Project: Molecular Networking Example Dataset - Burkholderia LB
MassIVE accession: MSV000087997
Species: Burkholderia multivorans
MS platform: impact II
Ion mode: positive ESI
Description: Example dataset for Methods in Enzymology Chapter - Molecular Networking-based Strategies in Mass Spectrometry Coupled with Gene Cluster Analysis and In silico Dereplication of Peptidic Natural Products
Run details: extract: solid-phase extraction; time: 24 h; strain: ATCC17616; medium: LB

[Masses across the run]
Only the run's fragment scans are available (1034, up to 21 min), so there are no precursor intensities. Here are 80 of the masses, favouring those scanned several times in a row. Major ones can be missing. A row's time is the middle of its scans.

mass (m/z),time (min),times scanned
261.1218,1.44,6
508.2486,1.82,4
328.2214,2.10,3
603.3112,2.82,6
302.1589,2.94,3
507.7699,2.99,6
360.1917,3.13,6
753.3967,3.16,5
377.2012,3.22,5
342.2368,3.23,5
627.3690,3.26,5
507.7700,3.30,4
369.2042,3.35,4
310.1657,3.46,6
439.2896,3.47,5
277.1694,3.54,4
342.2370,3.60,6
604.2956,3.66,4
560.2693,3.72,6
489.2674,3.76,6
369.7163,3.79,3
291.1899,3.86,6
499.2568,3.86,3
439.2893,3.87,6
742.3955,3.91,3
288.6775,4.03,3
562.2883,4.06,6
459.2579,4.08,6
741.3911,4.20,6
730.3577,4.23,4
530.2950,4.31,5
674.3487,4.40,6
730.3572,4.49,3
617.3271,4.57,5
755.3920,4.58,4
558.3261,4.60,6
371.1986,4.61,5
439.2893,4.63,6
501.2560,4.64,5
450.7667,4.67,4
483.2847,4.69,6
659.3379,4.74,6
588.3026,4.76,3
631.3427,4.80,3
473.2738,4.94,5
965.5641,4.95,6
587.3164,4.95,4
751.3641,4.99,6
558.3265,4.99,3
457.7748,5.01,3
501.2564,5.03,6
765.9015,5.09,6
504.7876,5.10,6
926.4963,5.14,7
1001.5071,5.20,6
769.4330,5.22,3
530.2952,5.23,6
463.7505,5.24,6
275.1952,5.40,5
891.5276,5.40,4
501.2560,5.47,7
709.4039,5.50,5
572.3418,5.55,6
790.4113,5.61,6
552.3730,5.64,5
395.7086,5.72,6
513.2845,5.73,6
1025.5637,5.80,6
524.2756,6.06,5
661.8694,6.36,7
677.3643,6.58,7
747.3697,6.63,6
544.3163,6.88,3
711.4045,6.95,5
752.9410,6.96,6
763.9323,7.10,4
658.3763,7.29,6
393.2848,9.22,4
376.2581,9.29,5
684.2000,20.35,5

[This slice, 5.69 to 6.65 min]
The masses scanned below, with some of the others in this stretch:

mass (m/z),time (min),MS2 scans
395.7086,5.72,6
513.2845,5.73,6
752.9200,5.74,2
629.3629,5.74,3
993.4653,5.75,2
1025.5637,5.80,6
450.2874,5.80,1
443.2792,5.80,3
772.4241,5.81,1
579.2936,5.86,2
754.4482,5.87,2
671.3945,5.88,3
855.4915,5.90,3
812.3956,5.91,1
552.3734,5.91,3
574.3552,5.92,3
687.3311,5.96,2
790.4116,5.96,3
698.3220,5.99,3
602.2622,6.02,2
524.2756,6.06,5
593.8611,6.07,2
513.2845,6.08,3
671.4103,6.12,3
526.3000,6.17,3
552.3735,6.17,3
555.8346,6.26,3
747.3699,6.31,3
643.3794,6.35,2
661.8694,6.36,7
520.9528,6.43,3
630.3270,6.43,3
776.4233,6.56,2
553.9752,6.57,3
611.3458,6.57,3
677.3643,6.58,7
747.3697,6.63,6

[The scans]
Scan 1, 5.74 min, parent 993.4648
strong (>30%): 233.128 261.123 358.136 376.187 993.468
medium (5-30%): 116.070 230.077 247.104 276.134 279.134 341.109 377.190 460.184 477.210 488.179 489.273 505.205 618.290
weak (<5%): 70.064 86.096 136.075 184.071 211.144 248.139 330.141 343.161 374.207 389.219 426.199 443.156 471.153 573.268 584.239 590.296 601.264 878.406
Tentative composition C47H65N10O14+. Estimated probability 0.56.
Fragment ions:
  70.064 C4H8N+
  86.096 C5H12N+
  116.070 C5H10NO2+
  136.075 C8H10NO+
  184.071 C7H10N3O3+
  211.144 C11H19N2O2+
  233.128 C13H17N2O2+
  247.104 C9H11N8O+
  248.139 C13H18N3O2+
  261.123 C14H17N2O3+
  993.468 C47H65N10O14+ precursor

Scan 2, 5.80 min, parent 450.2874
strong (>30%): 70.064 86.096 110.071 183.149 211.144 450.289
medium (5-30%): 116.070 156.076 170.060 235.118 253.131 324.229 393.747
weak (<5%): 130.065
Small ions: 116.070 C5H10NO2+, 86.096 C5H12N+, 70.064 C4H8N+.

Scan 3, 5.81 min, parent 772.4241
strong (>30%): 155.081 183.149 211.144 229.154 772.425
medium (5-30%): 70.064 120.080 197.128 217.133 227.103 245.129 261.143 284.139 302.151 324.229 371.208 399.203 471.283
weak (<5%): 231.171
Tentative composition C38H58N7O10+. Estimated probability 0.51.
Fragment ions:
  70.064 C4H8N+
  120.080 C8H10N+
  155.081 C7H11N2O2+
  197.128 C10H17N2O2+
  211.144 C11H19N2O2+
  217.133 C13H17N2O+
  227.103 C11H11N6+
  229.154 C11H21N2O3+
  231.171 C11H23N2O3+
  772.425 C38H58N7O10+ precursor

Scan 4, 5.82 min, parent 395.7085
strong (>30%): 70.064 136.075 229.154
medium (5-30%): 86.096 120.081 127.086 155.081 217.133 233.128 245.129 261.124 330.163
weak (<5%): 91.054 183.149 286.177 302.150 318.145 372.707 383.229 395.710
Small ions: 136.075 C8H10NO+, 120.081 C8H10N+, 86.096 C5H12N+, 70.064 C4H8N+.

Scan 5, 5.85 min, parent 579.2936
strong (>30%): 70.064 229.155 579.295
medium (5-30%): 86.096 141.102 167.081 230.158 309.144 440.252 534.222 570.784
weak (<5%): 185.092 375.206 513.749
Small ions: 141.102 C7H13N2O+, 86.096 C5H12N+, 70.064 C4H8N+.

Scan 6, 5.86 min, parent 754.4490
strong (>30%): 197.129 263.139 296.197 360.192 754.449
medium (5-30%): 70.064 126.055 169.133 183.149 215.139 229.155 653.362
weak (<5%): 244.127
C39H60N7O8+; most likely C39H59N7O8 as [M+H]+. No structure assigned. Estimated probability 0.89. Likely class: Polypeptides.
Fragment ions:
  70.064 C4H8N+
  126.055 C6H8NO2+
  169.133 C9H17N2O+
  197.129 C10H17N2O2+
  215.139 C10H19N2O3+
  229.155 C11H21N2O3+
  263.139 C14H19N2O3+
  653.362 C34H49N6O7+ loss of C5H11NO
  754.449 C39H60N7O8+ precursor
Chance of each structure for C39H59N7O8 [M+H]+:
  CC(C)C(N)C(=O)N1CCCC1C(=O)NC(C(=O)NC(C(=O)N1CCCC1C(=O)N1CCCC1C(=O)NC(Cc1ccccc1)C(=O)O)C(C)C)C(C)C (in silico): 0.12
  something else: 0.88

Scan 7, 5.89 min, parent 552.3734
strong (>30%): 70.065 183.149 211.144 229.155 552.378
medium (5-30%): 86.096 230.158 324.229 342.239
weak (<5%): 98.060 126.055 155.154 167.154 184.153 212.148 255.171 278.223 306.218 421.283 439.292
Small ions: 126.055 C6H8NO2+, 86.096 C5H12N+, 70.065 C4H8N+.

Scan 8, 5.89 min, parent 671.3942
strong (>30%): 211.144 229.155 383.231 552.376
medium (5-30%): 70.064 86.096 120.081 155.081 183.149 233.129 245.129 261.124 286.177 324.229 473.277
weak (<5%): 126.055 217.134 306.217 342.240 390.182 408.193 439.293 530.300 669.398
Small ions: 120.081 C8H10N+, 86.096 C5H12N+, 70.064 C4H8N+.

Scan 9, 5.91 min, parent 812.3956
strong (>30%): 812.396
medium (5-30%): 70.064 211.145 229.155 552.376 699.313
Tentatively CCC(C)C(NC(=O)C1CCCN1C(=O)CNC(=O)C1CCCN1C(=O)C(Cc1ccccc1)NC(=O)C1CCCN1C(=O)C(N)Cc1ccc(O)cc1)C(=O)O or a related isomer (C41H55N7O9, [M+Na]+). This ion alone may not settle the call. Estimated probability 0.53.
Fragment ions:
  70.064 C4H8N+
  812.396 C41H55N7NaO9+ precursor

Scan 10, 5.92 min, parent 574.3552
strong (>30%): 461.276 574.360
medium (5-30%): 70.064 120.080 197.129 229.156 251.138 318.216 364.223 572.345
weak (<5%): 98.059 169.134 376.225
Small ions: 120.080 C8H10N+, 70.064 C4H8N+.

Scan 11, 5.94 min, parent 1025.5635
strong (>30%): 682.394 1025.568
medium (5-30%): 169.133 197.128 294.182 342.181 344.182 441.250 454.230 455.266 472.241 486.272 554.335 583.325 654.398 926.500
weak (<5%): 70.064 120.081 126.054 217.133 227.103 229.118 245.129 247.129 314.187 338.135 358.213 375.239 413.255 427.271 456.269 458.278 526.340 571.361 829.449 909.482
Tentative composition C50H77N10O13+. Estimated probability 0.52.
Fragment ions:
  70.064 C4H8N+
  126.054 C6H8NO2+
  169.133 C9H17N2O+
  197.128 C10H17N2O2+
  217.133 C13H17N2O+
  227.103 C11H11N6+
  1025.568 C50H77N10O13+ precursor

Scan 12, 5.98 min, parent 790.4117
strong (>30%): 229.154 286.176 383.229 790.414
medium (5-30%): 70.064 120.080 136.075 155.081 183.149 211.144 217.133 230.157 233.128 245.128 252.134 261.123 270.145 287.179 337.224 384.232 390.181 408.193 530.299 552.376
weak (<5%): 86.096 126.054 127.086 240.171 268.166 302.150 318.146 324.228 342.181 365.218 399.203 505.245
Comes out with scan 9, and the two masses fit one molecule, C41H55N7O9, as [M+Na]+ there and [M+H]+ here. Likely CCC(C)C(NC(=O)C1CCCN1C(=O)CNC(=O)C1CCCN1C(=O)C(Cc1ccccc1)NC(=O)C1CCCN1C(=O)C(N)Cc1ccc(O)cc1)C(=O)O or a close isomer (C41H55N7O9, [M+H]+). Estimated probability 0.73.
Fragment ions:
  70.064 C4H8N+
  120.080 C8H10N+
  127.086 C6H11N2O+
  136.075 C8H10NO+
  155.081 C7H11N2O2+
  211.144 C11H19N2O2+
  217.133 C13H17N2O+
  229.154 C11H21N2O3+
  233.128 C13H17N2O2+
  245.128 C14H17N2O2+
  261.123 C14H17N2O3+
  530.299 C32H40N3O4+
  790.414 C41H56N7O9+ precursor

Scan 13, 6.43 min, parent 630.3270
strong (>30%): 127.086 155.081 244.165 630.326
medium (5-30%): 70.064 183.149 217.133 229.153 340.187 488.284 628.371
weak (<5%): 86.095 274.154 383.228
Small ions: 86.095 C5H12N+, 70.064 C4H8N+.

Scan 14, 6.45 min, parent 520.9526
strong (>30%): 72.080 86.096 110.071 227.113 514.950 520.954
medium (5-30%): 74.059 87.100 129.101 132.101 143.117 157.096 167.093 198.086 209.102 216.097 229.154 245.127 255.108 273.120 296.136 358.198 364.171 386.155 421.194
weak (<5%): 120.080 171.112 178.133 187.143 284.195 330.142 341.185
Small ions: 120.080 C8H10N+, 86.096 C5H12N+, 74.059 C3H8NO+, 72.080 C4H10N+.

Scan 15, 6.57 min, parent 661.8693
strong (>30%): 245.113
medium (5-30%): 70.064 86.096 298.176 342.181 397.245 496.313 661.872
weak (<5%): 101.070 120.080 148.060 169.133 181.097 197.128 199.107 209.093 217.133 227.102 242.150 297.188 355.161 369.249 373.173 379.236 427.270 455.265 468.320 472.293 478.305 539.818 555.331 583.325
Small ions: 86.096 C5H12N+, 70.064 C4H8N+.

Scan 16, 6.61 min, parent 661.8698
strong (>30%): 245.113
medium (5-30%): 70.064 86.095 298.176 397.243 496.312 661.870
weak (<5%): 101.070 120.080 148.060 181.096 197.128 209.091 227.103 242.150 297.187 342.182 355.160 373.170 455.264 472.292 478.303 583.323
Small ions: 86.095 C5H12N+, 70.064 C4H8N+.

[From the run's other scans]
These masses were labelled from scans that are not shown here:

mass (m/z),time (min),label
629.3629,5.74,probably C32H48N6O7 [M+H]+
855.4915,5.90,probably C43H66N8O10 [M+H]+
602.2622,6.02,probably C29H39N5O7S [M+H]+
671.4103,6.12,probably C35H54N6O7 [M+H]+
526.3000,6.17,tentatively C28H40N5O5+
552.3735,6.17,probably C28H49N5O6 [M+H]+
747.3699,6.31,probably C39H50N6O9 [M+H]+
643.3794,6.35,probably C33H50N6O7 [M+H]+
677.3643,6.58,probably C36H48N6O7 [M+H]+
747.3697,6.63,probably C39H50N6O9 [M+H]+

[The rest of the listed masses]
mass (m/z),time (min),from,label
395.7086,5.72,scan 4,unlabelled
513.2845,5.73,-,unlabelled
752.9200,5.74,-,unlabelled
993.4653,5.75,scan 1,tentatively C47H65N10O14+
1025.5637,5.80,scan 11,tentatively C50H77N10O13+
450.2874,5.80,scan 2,unlabelled
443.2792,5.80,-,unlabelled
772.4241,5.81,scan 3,tentatively C38H58N7O10+
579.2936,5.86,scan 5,unlabelled
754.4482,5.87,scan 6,probably C39H59N7O8 [M+H]+
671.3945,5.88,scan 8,unlabelled
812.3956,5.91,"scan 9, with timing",probably [M+Na]+ of the molecule that gives 790.4116 (C41H55N7O9)
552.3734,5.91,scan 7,unlabelled
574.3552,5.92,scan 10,unlabelled
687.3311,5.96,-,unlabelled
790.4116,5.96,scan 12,"likely CCC(C)C(NC(=O)C1CCCN1C(=O)CNC(=O)C1CCCN1C(=O)C(Cc1ccccc1)NC(=O)C1CCCN1C(=O)C(N)Cc1ccc(O)cc1)C(=O)O or an isomer, C41H55N7O9 [M+H]+"
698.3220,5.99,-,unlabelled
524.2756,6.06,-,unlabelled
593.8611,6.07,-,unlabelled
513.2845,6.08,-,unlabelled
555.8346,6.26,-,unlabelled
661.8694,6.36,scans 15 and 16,unlabelled
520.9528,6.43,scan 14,unlabelled
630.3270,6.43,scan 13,unlabelled
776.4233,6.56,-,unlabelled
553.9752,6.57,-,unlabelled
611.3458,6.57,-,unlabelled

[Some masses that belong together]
- At 5.96 min, 2 masses probably come from one molecule, likely CCC(C)C(NC(=O)C1CCCN1C(=O)CNC(=O)C1CCCN1C(=O)C(Cc1ccccc1)NC(=O)C1CCCN1C(=O)C(N)Cc1ccc(O)cc1)C(=O)O or an isomer (C41H55N7O9): 790.4116 [M+H]+ and 812.3956 [M+Na]+.